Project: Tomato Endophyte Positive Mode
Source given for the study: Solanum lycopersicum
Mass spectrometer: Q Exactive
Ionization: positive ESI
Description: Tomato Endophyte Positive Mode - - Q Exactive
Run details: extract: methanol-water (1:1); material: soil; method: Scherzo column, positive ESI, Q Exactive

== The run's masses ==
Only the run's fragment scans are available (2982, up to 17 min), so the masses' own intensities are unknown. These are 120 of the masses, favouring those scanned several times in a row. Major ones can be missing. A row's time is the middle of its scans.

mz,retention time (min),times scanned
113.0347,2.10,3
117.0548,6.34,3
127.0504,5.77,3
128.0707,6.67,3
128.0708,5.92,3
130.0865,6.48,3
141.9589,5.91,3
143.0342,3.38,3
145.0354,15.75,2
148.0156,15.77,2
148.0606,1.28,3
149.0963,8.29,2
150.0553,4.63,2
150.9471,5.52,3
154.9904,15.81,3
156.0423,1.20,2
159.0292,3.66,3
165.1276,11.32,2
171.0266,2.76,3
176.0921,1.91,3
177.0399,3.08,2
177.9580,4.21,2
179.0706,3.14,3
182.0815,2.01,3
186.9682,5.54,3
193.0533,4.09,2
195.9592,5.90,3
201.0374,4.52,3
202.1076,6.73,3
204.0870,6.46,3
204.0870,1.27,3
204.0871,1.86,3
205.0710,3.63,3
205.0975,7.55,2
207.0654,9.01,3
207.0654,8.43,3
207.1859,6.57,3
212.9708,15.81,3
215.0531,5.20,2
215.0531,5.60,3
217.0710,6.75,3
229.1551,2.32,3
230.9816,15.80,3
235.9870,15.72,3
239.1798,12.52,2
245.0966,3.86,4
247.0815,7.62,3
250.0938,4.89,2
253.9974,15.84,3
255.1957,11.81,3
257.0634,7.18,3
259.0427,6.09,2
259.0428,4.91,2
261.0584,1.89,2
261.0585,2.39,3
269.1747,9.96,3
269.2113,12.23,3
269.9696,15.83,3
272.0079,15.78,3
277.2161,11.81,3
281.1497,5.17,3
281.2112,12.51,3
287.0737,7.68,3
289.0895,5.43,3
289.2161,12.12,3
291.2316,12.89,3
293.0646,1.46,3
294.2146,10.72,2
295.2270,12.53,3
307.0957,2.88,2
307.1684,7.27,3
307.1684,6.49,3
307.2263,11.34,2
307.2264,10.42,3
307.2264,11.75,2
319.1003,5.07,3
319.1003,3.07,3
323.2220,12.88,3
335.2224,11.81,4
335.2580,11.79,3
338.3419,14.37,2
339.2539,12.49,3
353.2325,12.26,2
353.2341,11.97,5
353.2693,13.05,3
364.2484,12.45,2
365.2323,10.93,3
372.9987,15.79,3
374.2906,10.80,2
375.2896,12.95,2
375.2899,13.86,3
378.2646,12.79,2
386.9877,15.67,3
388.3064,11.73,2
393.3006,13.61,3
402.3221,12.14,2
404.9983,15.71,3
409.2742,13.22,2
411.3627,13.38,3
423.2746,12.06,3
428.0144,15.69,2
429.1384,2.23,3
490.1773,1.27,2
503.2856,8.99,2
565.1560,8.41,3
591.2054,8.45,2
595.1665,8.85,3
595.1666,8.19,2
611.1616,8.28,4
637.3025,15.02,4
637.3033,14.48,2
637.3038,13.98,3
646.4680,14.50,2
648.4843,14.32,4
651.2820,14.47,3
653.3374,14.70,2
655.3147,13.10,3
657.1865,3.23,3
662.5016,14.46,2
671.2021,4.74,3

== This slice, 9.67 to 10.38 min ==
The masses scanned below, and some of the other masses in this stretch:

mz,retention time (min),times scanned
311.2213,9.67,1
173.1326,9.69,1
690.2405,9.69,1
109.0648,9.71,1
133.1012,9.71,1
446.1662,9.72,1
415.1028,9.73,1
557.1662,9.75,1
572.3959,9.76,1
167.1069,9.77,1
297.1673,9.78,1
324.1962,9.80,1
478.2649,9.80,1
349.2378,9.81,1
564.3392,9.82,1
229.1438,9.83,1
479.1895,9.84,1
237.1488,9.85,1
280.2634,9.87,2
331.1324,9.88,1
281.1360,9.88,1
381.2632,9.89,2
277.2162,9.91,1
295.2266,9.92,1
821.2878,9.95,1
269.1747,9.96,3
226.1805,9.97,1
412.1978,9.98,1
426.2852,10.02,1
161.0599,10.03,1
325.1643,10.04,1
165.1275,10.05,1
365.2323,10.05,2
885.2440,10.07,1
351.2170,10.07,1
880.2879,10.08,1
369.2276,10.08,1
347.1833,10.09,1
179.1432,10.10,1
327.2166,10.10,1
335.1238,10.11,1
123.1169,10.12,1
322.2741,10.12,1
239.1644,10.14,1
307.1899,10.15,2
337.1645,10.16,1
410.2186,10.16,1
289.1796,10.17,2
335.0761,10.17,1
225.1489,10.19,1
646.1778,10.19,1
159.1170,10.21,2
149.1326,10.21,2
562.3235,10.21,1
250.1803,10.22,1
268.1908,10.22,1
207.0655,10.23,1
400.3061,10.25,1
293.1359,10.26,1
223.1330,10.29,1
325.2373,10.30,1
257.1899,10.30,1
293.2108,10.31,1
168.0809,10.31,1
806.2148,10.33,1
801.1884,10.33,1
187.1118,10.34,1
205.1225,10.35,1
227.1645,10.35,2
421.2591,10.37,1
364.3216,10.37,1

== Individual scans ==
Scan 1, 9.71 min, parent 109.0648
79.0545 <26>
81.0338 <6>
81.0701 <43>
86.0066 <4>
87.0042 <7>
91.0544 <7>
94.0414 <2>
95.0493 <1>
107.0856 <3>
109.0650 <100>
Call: Composition C7H9O+; not identified further.
Peak assignments: 109.0650 C7H9O+ (precursor) | 91.0544 C7H7+ | 81.0701 C6H9+ | 81.0338 C5H5O+ | 79.0545 C6H7+

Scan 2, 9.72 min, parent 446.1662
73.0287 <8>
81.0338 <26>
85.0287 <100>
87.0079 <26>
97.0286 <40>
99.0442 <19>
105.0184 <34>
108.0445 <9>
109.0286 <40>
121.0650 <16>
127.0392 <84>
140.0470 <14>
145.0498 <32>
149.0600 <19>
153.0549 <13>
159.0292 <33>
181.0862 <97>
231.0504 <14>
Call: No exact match. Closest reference: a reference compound, Cc1cc(OC2OC(COC(=O)CC(=O)O)C(O)C(O)C2O)c(C(C)C)cc1O ([M+NH4]+ 432.1864), shifted by +13.9793 (+O -H2). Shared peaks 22, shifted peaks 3. Formula C19H24O11, [M+NH4]+. Treat the relationship as a lead only.
Peak assignments: 231.0504 C9H11O7+ | 159.0292 C6H7O5+ | 149.0600 C9H9O2+ | 145.0498 C6H9O4+ | 127.0392 C6H7O3+ | 109.0286 C6H5O2+ | 108.0445 C6H6NO+ | 105.0184 C3H5O4+ | 99.0442 C5H7O2+ | 97.0286 C5H5O2+ | 87.0079 C3H3O3+ | 85.0287 C4H5O2+ | 81.0338 C5H5O+ | 73.0287 C3H5O2+

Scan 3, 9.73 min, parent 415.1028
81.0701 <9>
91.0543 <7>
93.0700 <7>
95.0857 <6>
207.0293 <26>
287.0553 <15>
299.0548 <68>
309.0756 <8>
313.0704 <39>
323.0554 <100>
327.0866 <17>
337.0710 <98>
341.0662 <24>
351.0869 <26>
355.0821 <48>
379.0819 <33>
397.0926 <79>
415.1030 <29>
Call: Composition C21H19O9+; not identified further.
Peak assignments: 415.1030 C21H19O9+ (precursor) | 397.0926 C21H17O8+ | 379.0819 C21H15O7+ | 355.0821 C19H15O7+ | 351.0869 C20H15O6+ | 341.0662 C18H13O7+ | 337.0710 C19H13O6+ | 327.0866 C18H15O6+ | 323.0554 C18H11O6+ | 313.0704 C17H13O6+ | 309.0756 C18H13O5+ | 299.0548 C16H11O6+ | 287.0553 C15H11O6+ | 207.0293 C10H7O5+ | 95.0857 C7H11+ | 93.0700 C7H9+ | 91.0543 C7H7+ | 81.0701 C6H9+

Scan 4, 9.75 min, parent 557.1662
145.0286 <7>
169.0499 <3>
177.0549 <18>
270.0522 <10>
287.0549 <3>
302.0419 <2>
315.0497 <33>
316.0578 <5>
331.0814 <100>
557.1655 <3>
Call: Formula only (level 4): C28H28O12, [M+H]+.
Peak assignments: 557.1655 C28H29O12+ (precursor) | 331.0814 C17H15O7+ | 315.0497 C16H11O7+ | 177.0549 C10H9O3+ | 145.0286 C9H5O2+

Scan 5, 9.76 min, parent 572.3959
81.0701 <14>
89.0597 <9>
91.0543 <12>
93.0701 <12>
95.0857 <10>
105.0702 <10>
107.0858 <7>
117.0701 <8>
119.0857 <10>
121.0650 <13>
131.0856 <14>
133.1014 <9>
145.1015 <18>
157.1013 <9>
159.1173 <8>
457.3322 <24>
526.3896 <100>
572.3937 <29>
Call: Composition C34H54NO6+; not identified further.
Peak assignments: 572.3937 C34H54NO6+ (precursor) | 526.3896 C33H52NO4+ | 457.3322 C29H45O4+ | 159.1173 C12H15+ | 157.1013 C12H13+ | 145.1015 C11H13+ | 133.1014 C10H13+ | 131.0856 C10H11+ | 121.0650 C8H9O+ | 119.0857 C9H11+ | 117.0701 C9H9+ | 107.0858 C8H11+ | 105.0702 C8H9+ | 95.0857 C7H11+ | 93.0701 C7H9+ | 91.0543 C7H7+ | 81.0701 C6H9+

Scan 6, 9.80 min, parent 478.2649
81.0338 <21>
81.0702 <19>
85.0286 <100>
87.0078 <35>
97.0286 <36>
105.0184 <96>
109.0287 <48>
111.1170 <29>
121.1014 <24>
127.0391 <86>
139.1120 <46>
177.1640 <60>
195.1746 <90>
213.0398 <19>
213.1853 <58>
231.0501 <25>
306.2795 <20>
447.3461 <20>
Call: Composition C22H40NO10+; not identified further.
Peak assignments: 231.0501 C9H11O7+ | 213.1853 C13H25O2+ | 213.0398 C9H9O6+ | 195.1746 C13H23O+ | 177.1640 C13H21+ | 139.1120 C9H15O+ | 127.0391 C6H7O3+ | 121.1014 C9H13+ | 111.1170 C8H15+ | 109.0287 C6H5O2+ | 105.0184 C3H5O4+ | 97.0286 C5H5O2+ | 87.0078 C3H3O3+ | 85.0286 C4H5O2+ | 81.0702 C6H9+ | 81.0338 C5H5O+

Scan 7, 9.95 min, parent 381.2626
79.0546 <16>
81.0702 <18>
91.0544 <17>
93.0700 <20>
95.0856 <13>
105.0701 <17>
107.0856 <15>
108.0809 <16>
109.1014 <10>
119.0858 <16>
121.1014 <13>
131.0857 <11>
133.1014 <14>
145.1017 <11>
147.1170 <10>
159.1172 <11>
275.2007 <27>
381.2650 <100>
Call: By mass alone: 159.1172 C12H15+, 147.1170 C11H15+, 145.1017 C11H13+, 133.1014 C10H13+, 131.0857 C10H11+, 121.1014 C9H13+, 119.0858 C9H11+, 109.1014 C8H13+, 108.0809 C7H10N+, 107.0856 C8H11+, 105.0701 C8H9+, 95.0856 C7H11+, 93.0700 C7H9+, 91.0544 C7H7+, 81.0702 C6H9+, 79.0546 C6H7+.

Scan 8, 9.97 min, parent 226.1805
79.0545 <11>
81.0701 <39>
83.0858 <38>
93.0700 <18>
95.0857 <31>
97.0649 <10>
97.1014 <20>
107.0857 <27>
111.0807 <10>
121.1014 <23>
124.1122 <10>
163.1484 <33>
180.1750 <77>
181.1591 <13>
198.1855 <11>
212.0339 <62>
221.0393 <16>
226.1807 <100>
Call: Composition C13H24NO2+; not identified further.
Peak assignments: 226.1807 C13H24NO2+ (precursor) | 198.1855 C12H24NO+ | 181.1591 C12H21O+ | 180.1750 C12H22N+ | 163.1484 C12H19+ | 124.1122 C8H14N+ | 121.1014 C9H13+ | 111.0807 C7H11O+ | 107.0857 C8H11+ | 97.1014 C7H13+ | 97.0649 C6H9O+ | 95.0857 C7H11+ | 93.0700 C7H9+ | 83.0858 C6H11+ | 81.0701 C6H9+ | 79.0545 C6H7+
Possible structures (probability): 13-amino-13-oxotridecanoic acid, NC(=O)CCCCCCCCCCCC(=O)O as [M+H-H2O]+ (in silico) 9% | azacyclotetradecane-2,14-dione, O=C1CCCCCCCCCCCC(=O)N1 as [M+H]+ 3% | 12-(methylamino)-12-oxododecanoic acid, CNC(=O)CCCCCCCCCCC(=O)O as [M+H-H2O]+ 3% | other 85%

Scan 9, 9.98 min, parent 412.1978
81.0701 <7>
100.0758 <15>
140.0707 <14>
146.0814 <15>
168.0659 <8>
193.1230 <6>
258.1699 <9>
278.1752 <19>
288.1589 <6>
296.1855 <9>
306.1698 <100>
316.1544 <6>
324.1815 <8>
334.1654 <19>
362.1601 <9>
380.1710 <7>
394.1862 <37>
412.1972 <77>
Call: Ion formula probably C20H30NO8+.
Peak assignments: 412.1972 C20H30NO8+ (precursor) | 394.1862 C20H28NO7+ | 380.1710 C19H26NO7+ | 362.1601 C19H24NO6+ | 334.1654 C18H24NO5+ | 324.1815 C17H26NO5+ | 316.1544 C18H22NO4+ | 306.1698 C17H24NO4+ | 296.1855 C16H26NO4+ | 288.1589 C17H22NO3+ | 278.1752 C16H24NO3+ | 258.1699 C13H24NO4+ | 193.1230 C12H17O2+ | 168.0659 C8H10NO3+ | 146.0814 C6H12NO3+ | 140.0707 C7H10NO2+ | 100.0758 C5H10NO+ | 81.0701 C6H9+

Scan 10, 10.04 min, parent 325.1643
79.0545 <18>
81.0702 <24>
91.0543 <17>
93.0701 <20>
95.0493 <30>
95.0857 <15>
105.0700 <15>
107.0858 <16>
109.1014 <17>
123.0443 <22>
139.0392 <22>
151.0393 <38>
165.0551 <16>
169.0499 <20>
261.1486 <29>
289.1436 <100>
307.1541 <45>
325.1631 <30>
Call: Composition C17H25O6+; not identified further.
Peak assignments: 325.1631 C17H25O6+ (precursor) | 307.1541 C17H23O5+ | 289.1436 C17H21O4+ | 261.1486 C16H21O3+ | 169.0499 C8H9O4+ | 165.0551 C9H9O3+ | 151.0393 C8H7O3+ | 139.0392 C7H7O3+ | 123.0443 C7H7O2+ | 109.1014 C8H13+ | 107.0858 C8H11+ | 105.0700 C8H9+ | 95.0857 C7H11+ | 95.0493 C6H7O+ | 93.0701 C7H9+ | 91.0543 C7H7+ | 81.0702 C6H9+ | 79.0545 C6H7+

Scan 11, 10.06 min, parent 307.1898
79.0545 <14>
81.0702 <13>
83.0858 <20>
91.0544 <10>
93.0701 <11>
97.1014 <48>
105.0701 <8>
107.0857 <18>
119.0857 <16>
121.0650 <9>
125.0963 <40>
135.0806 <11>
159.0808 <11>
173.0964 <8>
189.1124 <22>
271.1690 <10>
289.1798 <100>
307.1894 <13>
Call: A weak lead: FA 18:5;O2, C18H26O4, [M+H]+.
Peak assignments: 307.1894 C18H27O4+ (precursor) | 289.1798 C18H25O3+ | 271.1690 C18H23O2+ | 189.1124 C9H17O4+ | 173.0964 C12H13O+ | 159.0808 C11H11O+ | 135.0806 C9H11O+ | 125.0963 C8H13O+ | 121.0650 C8H9O+ | 119.0857 C9H11+ | 107.0857 C8H11+ | 105.0701 C8H9+ | 97.1014 C7H13+ | 93.0701 C7H9+ | 91.0544 C7H7+ | 83.0858 C6H11+ | 81.0702 C6H9+ | 79.0545 C6H7+

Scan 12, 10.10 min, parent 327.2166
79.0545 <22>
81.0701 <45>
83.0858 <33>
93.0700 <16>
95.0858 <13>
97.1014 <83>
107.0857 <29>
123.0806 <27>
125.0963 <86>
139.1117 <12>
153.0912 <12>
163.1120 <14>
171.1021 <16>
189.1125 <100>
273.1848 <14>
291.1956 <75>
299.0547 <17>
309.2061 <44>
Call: Likely formula C18H30O5 ([M+H]+, ion C18H31O5+).
Peak assignments: 309.2061 C18H29O4+ | 291.1956 C18H27O3+ | 273.1848 C18H25O2+ | 189.1125 C9H17O4+ | 171.1021 C9H15O3+ | 163.1120 C11H15O+ | 153.0912 C9H13O2+ | 139.1117 C9H15O+ | 125.0963 C8H13O+ | 123.0806 C8H11O+ | 107.0857 C8H11+ | 97.1014 C7H13+ | 95.0858 C7H11+ | 93.0700 C7H9+ | 83.0858 C6H11+ | 81.0701 C6H9+ | 79.0545 C6H7+

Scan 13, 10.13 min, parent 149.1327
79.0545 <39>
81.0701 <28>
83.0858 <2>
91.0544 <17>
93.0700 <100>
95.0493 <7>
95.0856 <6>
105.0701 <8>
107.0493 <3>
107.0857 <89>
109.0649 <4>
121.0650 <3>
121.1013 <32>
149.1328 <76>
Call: Composition C11H17+; not identified further.
Peak assignments: 149.1328 C11H17+ (precursor) | 121.1013 C9H13+ | 107.0857 C8H11+ | 105.0701 C8H9+ | 95.0856 C7H11+ | 93.0700 C7H9+ | 91.0544 C7H7+ | 81.0701 C6H9+ | 79.0545 C6H7+

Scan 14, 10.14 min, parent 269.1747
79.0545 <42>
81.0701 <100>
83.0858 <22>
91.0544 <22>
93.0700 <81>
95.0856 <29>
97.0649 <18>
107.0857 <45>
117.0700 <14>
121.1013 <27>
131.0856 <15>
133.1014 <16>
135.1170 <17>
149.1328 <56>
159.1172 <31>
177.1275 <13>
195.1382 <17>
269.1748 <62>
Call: Composition C15H25O4+; not identified further.
Peak assignments: 269.1748 C15H25O4+ (precursor) | 195.1382 C12H19O2+ | 177.1275 C12H17O+ | 159.1172 C12H15+ | 149.1328 C11H17+ | 135.1170 C10H15+ | 133.1014 C10H13+ | 131.0856 C10H11+ | 121.1013 C9H13+ | 117.0700 C9H9+ | 107.0857 C8H11+ | 97.0649 C6H9O+ | 95.0856 C7H11+ | 93.0700 C7H9+ | 91.0544 C7H7+ | 83.0858 C6H11+ | 81.0701 C6H9+ | 79.0545 C6H7+

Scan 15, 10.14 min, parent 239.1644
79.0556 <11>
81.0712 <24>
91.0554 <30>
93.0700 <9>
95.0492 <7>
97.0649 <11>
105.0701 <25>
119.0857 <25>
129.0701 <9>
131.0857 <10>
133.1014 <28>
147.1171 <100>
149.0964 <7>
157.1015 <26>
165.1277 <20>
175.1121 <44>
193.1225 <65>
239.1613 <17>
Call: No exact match. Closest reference: Methyl jasmonate, CCC=CCC1C(=O)CCC1CC(=O)OC ([M+H]+ 225.1485), shifted by +14.0157 (+CH2). 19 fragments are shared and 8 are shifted. Likely C14H22O3, observed as [M+H]+. The formula is firmer than the structure.
Peak assignments: 193.1225 C12H17O2+ | 175.1121 C12H15O+ | 165.1277 C11H17O+ | 149.0964 C10H13O+ | 147.1171 C11H15+ | 133.1014 C10H13+ | 131.0857 C10H11+ | 119.0857 C9H11+ | 105.0701 C8H9+ | 97.0649 C6H9O+ | 95.0492 C6H7O+ | 93.0700 C7H9+ | 91.0554 C7H7+

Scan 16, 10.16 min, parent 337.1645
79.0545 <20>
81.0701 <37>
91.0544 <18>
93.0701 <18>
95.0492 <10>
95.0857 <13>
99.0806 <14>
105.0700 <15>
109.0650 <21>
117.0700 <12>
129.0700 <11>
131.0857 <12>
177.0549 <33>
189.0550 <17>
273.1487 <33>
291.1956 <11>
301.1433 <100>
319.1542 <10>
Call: Likely formula C18H24O6 ([M+H]+, ion C18H25O6+).
Peak assignments: 319.1542 C18H23O5+ | 301.1433 C18H21O4+ | 273.1487 C17H21O3+ | 189.0550 C11H9O3+ | 177.0549 C10H9O3+ | 131.0857 C10H11+ | 129.0700 C10H9+ | 117.0700 C9H9+ | 109.0650 C7H9O+ | 105.0700 C8H9+ | 99.0806 C6H11O+ | 95.0857 C7H11+ | 95.0492 C6H7O+ | 93.0701 C7H9+ | 91.0544 C7H7+ | 81.0701 C6H9+ | 79.0545 C6H7+

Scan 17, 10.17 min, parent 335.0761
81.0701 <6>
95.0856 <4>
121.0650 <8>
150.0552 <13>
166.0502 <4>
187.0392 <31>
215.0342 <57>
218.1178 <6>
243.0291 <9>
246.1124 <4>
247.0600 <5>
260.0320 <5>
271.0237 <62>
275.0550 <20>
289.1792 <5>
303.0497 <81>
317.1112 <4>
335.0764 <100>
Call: Likely formula C16H14O8 ([M+H]+, ion C16H15O8+).
Peak assignments: 335.0764 C16H15O8+ (precursor) | 303.0497 C15H11O7+ | 275.0550 C14H11O6+ | 247.0600 C13H11O5+ | 243.0291 C13H7O5+ | 215.0342 C12H7O4+ | 187.0392 C11H7O3+ | 121.0650 C8H9O+ | 81.0701 C6H9+

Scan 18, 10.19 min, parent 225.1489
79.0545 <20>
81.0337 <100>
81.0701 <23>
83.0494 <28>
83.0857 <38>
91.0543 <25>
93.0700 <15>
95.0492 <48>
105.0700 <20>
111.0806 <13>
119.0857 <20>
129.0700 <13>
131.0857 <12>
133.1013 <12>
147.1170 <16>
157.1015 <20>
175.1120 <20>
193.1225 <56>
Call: Composition C13H21O3+; not identified further.
Peak assignments: 193.1225 C12H17O2+ | 175.1120 C12H15O+ | 157.1015 C12H13+ | 147.1170 C11H15+ | 133.1013 C10H13+ | 131.0857 C10H11+ | 129.0700 C10H9+ | 119.0857 C9H11+ | 111.0806 C7H11O+ | 105.0700 C8H9+ | 95.0492 C6H7O+ | 93.0700 C7H9+ | 91.0543 C7H7+ | 83.0857 C6H11+ | 83.0494 C5H7O+ | 81.0701 C6H9+ | 81.0337 C5H5O+ | 79.0545 C6H7+

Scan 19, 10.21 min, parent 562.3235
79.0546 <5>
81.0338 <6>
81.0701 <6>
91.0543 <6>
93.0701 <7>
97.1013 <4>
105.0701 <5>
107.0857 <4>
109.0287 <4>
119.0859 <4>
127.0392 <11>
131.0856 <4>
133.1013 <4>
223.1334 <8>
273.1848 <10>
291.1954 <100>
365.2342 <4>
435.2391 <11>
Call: Likely formula C27H44O11 ([M+NH4]+, ion C27H48NO11+).
Peak assignments: 435.2391 C24H35O7+ | 365.2342 C21H33O5+ | 291.1954 C18H27O3+ | 273.1848 C18H25O2+ | 223.1334 C13H19O3+ | 133.1013 C10H13+ | 127.0392 C6H7O3+ | 119.0859 C9H11+ | 109.0287 C6H5O2+ | 107.0857 C8H11+ | 105.0701 C8H9+ | 97.1013 C7H13+ | 93.0701 C7H9+ | 91.0543 C7H7+ | 81.0701 C6H9+ | 81.0338 C5H5O+ | 79.0546 C6H7+

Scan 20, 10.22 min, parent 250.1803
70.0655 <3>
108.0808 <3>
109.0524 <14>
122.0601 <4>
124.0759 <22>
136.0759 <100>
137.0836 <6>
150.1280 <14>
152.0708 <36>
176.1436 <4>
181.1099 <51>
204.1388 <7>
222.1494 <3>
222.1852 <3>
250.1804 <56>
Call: Composition C15H24NO2+; not identified further.
Peak assignments: 250.1804 C15H24NO2+ (precursor) | 204.1388 C13H18NO+ | 181.1099 C10H15NO2+• | 152.0708 C8H10NO2+ | 150.1280 C10H16N+ | 136.0759 C8H10NO+ | 124.0759 C7H10NO+ | 122.0601 C7H8NO+ | 109.0524 C6H7NO+•

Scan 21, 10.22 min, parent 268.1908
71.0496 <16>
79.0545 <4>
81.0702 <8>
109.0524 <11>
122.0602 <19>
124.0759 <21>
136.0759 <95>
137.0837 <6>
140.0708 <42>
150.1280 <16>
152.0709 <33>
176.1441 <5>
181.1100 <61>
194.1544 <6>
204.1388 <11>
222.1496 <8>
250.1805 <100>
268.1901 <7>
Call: Likely formula C15H25NO3 ([M+H]+, ion C15H26NO3+).
Peak assignments: 268.1901 C15H26NO3+ (precursor) | 250.1805 C15H24NO2+ | 222.1496 C13H20NO2+ | 204.1388 C13H18NO+ | 194.1544 C12H20NO+ | 181.1100 C10H15NO2+• | 176.1441 C12H18N+ | 152.0709 C8H10NO2+ | 150.1280 C10H16N+ | 140.0708 C7H10NO2+ | 136.0759 C8H10NO+ | 124.0759 C7H10NO+ | 122.0602 C7H8NO+ | 109.0524 C6H7NO+• | 81.0702 C6H9+ | 79.0545 C6H7+ | 71.0496 C4H7O+

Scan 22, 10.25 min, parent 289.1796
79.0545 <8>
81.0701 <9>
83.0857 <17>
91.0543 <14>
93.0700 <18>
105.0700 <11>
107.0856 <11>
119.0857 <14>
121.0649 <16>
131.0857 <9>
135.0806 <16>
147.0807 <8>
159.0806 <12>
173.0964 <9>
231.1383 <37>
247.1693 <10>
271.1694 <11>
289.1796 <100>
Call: Comes out with scan 11, and the two masses fit one molecule, C18H26O4, as [M+H]+ there and [M+H-H2O]+ here. The ion is then C18H25O3+.
Peak assignments: 289.1796 C18H25O3+ (precursor) | 271.1694 C18H23O2+ | 247.1693 C16H23O2+ | 231.1383 C15H19O2+ | 173.0964 C12H13O+ | 159.0806 C11H11O+ | 147.0807 C10H11O+ | 135.0806 C9H11O+ | 131.0857 C10H11+ | 121.0649 C8H9O+ | 119.0857 C9H11+ | 107.0856 C8H11+ | 105.0700 C8H9+ | 93.0700 C7H9+ | 91.0543 C7H7+ | 83.0857 C6H11+ | 81.0701 C6H9+ | 79.0545 C6H7+

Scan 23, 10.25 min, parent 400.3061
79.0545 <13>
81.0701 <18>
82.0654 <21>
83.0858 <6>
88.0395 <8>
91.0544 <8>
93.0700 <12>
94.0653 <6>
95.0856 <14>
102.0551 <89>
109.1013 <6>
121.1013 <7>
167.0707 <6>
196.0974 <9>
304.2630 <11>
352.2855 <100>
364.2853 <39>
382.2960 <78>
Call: Likely formula C22H41NO5 ([M+H]+, ion C22H42NO5+).
Peak assignments: 382.2960 C22H40NO4+ | 364.2853 C22H38NO3+ | 352.2855 C21H38NO3+ | 304.2630 C20H34NO+ | 196.0974 C10H14NO3+ | 167.0707 C9H11O3+ | 121.1013 C9H13+ | 109.1013 C8H13+ | 102.0551 C4H8NO2+ | 95.0856 C7H11+ | 94.0653 C6H8N+ | 93.0700 C7H9+ | 91.0544 C7H7+ | 88.0395 C3H6NO2+ | 83.0858 C6H11+ | 82.0654 C5H8N+ | 81.0701 C6H9+ | 79.0545 C6H7+

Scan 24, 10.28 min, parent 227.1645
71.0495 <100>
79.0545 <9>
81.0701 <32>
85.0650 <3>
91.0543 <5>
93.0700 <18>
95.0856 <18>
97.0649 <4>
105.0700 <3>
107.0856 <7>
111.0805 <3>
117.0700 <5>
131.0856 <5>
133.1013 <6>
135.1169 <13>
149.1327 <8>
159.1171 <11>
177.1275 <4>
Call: Composition C13H23O3+; not identified further.
Peak assignments: 159.1171 C12H15+ | 149.1327 C11H17+ | 135.1169 C10H15+ | 133.1013 C10H13+ | 131.0856 C10H11+ | 117.0700 C9H9+ | 107.0856 C8H11+ | 97.0649 C6H9O+ | 95.0856 C7H11+ | 93.0700 C7H9+ | 91.0543 C7H7+ | 81.0701 C6H9+ | 79.0545 C6H7+ | 71.0495 C4H7O+

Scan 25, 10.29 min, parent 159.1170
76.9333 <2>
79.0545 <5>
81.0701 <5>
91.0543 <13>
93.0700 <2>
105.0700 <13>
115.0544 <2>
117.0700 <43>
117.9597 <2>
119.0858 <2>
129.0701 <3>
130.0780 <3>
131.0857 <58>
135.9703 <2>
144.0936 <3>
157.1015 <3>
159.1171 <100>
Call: Composition C12H15+; not identified further.
Peak assignments: 159.1171 C12H15+ (precursor) | 131.0857 C10H11+ | 129.0701 C10H9+ | 117.0700 C9H9+ | 105.0700 C8H9+ | 93.0700 C7H9+ | 91.0543 C7H7+ | 81.0701 C6H9+ | 79.0545 C6H7+

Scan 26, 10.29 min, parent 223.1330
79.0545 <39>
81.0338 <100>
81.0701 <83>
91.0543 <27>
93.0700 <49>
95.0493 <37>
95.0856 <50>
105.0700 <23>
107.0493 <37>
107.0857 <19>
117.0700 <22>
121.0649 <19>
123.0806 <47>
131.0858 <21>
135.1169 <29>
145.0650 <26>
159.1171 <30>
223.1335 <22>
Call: Composition C13H19O3+; not identified further.
Peak assignments: 223.1335 C13H19O3+ (precursor) | 159.1171 C12H15+ | 145.0650 C10H9O+ | 135.1169 C10H15+ | 131.0858 C10H11+ | 123.0806 C8H11O+ | 121.0649 C8H9O+ | 117.0700 C9H9+ | 107.0857 C8H11+ | 107.0493 C7H7O+ | 105.0700 C8H9+ | 95.0856 C7H11+ | 95.0493 C6H7O+ | 93.0700 C7H9+ | 91.0543 C7H7+ | 81.0701 C6H9+ | 81.0338 C5H5O+ | 79.0545 C6H7+

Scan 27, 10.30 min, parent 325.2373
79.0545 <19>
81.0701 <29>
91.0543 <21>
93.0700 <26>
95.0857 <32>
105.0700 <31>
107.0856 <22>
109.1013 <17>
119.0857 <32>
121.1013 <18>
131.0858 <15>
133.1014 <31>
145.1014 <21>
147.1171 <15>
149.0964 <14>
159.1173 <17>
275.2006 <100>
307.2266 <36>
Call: Composition C19H33O4+; not identified further.
Peak assignments: 307.2266 C19H31O3+ | 275.2006 C18H27O2+ | 159.1173 C12H15+ | 149.0964 C10H13O+ | 147.1171 C11H15+ | 145.1014 C11H13+ | 133.1014 C10H13+ | 131.0858 C10H11+ | 121.1013 C9H13+ | 119.0857 C9H11+ | 109.1013 C8H13+ | 107.0856 C8H11+ | 105.0700 C8H9+ | 95.0857 C7H11+ | 93.0700 C7H9+ | 91.0543 C7H7+ | 81.0701 C6H9+ | 79.0545 C6H7+

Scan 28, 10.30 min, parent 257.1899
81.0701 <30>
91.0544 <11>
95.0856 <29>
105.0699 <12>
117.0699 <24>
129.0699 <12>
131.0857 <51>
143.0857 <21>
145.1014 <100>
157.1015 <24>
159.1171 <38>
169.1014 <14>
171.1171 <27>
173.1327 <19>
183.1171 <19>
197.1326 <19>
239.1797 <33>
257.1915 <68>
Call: Composition C18H25O+; not identified further.
Peak assignments: 257.1915 C18H25O+ (precursor) | 239.1797 C18H23+ | 197.1326 C15H17+ | 183.1171 C14H15+ | 173.1327 C13H17+ | 171.1171 C13H15+ | 169.1014 C13H13+ | 159.1171 C12H15+ | 157.1015 C12H13+ | 145.1014 C11H13+ | 143.0857 C11H11+ | 131.0857 C10H11+ | 129.0699 C10H9+ | 117.0699 C9H9+ | 105.0699 C8H9+ | 95.0856 C7H11+ | 91.0544 C7H7+ | 81.0701 C6H9+

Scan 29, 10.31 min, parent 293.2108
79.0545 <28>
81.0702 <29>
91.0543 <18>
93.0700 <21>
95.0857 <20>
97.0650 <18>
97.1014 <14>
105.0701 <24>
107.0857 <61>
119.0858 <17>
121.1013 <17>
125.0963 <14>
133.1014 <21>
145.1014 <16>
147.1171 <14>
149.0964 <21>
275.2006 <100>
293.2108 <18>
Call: Composition C18H29O3+; not identified further.
Peak assignments: 293.2108 C18H29O3+ (precursor) | 275.2006 C18H27O2+ | 149.0964 C10H13O+ | 147.1171 C11H15+ | 145.1014 C11H13+ | 133.1014 C10H13+ | 125.0963 C8H13O+ | 121.1013 C9H13+ | 119.0858 C9H11+ | 107.0857 C8H11+ | 105.0701 C8H9+ | 97.1014 C7H13+ | 97.0650 C6H9O+ | 95.0857 C7H11+ | 93.0700 C7H9+ | 91.0543 C7H7+ | 81.0702 C6H9+ | 79.0545 C6H7+

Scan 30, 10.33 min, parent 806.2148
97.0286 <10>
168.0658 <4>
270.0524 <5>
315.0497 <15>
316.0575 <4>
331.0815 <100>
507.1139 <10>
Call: Ion formula probably C36H40NO20+.
Peak assignments: 507.1139 C23H23O13+ | 331.0815 C17H15O7+ | 315.0497 C16H11O7+ | 97.0286 C5H5O2+

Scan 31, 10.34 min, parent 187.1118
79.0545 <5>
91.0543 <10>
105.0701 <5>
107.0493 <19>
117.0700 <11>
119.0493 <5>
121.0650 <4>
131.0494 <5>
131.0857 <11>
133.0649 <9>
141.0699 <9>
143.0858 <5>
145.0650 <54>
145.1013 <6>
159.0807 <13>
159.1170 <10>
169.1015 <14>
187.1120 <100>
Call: Composition C13H15O+; not identified further.
Peak assignments: 187.1120 C13H15O+ (precursor) | 169.1015 C13H13+ | 159.1170 C12H15+ | 159.0807 C11H11O+ | 145.1013 C11H13+ | 145.0650 C10H9O+ | 143.0858 C11H11+ | 141.0699 C11H9+ | 133.0649 C9H9O+ | 131.0857 C10H11+ | 131.0494 C9H7O+ | 121.0650 C8H9O+ | 119.0493 C8H7O+ | 117.0700 C9H9+ | 107.0493 C7H7O+ | 105.0701 C8H9+ | 91.0543 C7H7+ | 79.0545 C6H7+

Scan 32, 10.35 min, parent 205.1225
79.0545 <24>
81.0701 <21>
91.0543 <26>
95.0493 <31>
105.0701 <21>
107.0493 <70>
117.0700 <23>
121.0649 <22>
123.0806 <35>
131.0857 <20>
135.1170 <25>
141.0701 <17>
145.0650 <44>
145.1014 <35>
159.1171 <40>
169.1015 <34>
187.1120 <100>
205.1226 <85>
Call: Composition C13H17O2+; not identified further.
Peak assignments: 205.1226 C13H17O2+ (precursor) | 187.1120 C13H15O+ | 169.1015 C13H13+ | 159.1171 C12H15+ | 145.1014 C11H13+ | 145.0650 C10H9O+ | 141.0701 C11H9+ | 135.1170 C10H15+ | 131.0857 C10H11+ | 123.0806 C8H11O+ | 121.0649 C8H9O+ | 117.0700 C9H9+ | 107.0493 C7H7O+ | 105.0701 C8H9+ | 95.0493 C6H7O+ | 91.0543 C7H7+ | 81.0701 C6H9+ | 79.0545 C6H7+

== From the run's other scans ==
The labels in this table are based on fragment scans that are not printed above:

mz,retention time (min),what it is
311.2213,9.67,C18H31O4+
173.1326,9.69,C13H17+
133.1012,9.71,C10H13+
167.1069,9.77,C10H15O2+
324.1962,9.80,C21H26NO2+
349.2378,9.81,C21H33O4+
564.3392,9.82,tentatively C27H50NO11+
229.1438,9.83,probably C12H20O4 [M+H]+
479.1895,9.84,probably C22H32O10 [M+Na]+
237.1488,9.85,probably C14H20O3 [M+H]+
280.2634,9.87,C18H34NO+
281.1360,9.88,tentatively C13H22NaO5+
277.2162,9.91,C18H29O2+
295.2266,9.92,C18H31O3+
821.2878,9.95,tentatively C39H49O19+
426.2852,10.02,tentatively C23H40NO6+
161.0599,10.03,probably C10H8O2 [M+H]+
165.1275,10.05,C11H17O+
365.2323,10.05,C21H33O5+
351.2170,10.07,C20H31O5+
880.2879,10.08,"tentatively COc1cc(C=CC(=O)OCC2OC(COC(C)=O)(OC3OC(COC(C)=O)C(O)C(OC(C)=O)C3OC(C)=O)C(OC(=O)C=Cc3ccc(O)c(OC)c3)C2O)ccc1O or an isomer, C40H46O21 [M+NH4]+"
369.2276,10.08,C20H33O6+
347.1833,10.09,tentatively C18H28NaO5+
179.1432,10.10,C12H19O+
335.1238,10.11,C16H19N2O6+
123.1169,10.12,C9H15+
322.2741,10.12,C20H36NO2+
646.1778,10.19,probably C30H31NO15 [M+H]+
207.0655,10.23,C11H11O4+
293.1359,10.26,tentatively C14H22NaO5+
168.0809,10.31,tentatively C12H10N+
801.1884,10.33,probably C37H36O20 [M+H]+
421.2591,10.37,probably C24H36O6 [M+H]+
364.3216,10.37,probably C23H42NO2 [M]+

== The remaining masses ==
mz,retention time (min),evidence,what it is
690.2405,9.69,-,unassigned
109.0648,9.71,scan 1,C7H9O+
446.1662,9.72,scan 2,probably C19H24O11 [M+NH4]+
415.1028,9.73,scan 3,C21H19O9+
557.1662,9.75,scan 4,probably C28H28O12 [M+H]+
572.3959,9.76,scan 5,C34H54NO6+
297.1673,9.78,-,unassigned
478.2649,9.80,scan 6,C22H40NO10+
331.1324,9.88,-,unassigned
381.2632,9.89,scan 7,unassigned
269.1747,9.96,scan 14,C15H25O4+
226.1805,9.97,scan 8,C13H24NO2+
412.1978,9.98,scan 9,tentatively C20H30NO8+
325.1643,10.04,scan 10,C17H25O6+
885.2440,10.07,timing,probably [M+Na]+ of the molecule that gives 880.2879 (C40H46O21)
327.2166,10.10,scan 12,probably C18H30O5 [M+H]+
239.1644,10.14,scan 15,probably C14H22O3 [M+H]+
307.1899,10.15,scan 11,"tentatively FA 18:5;O2, C18H26O4 [M+H]+"
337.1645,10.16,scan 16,probably C18H24O6 [M+H]+
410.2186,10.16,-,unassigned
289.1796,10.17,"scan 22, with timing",probably [M+H-H2O]+ of the molecule that gives 307.1899 (tentatively FA 18:5;O2)
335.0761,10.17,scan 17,probably C16H14O8 [M+H]+
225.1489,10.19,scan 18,C13H21O3+
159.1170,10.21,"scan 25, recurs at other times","C12H15+ (perhaps background, or a peak's tail)"
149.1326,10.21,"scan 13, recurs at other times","C11H17+ (perhaps background, or a peak's tail)"
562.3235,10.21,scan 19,probably C27H44O11 [M+NH4]+
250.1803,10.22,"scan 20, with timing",probably [M+H-H2O]+ of the molecule that gives 268.1908 (C15H25NO3)
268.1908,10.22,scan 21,probably C15H25NO3 [M+H]+
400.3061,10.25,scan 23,probably C22H41NO5 [M+H]+
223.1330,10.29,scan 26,C13H19O3+
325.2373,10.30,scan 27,C19H33O4+
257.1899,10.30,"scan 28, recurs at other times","C18H25O+ (perhaps background, or a peak's tail)"
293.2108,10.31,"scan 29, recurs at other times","C18H29O3+ (perhaps background, or a peak's tail)"
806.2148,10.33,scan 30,tentatively C36H40NO20+
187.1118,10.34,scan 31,C13H15O+
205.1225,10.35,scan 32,C13H17O2+
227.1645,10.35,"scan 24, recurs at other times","C13H23O3+ (perhaps background, or a peak's tail)"

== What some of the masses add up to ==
- At 10.08 min, 2 masses probably come from one molecule, tentatively COc1cc(C=CC(=O)OCC2OC(COC(C)=O)(OC3OC(COC(C)=O)C(O)C(OC(C)=O)C3OC(C)=O)C(OC(=O)C=Cc3ccc(O)c(OC)c3)C2O)ccc1O or an isomer (C40H46O21): 880.2879 [M+NH4]+ and 885.2440 [M+Na]+.
- At 10.15 min, 2 masses probably come from one molecule, tentatively FA 18:5;O2 (C18H26O4): 307.1899 [M+H]+ and 289.1796 [M+H-H2O]+.
- At 10.22 min, 2 masses probably come from one molecule, C15H25NO3: 268.1908 [M+H]+ and 250.1803 [M+H-H2O]+.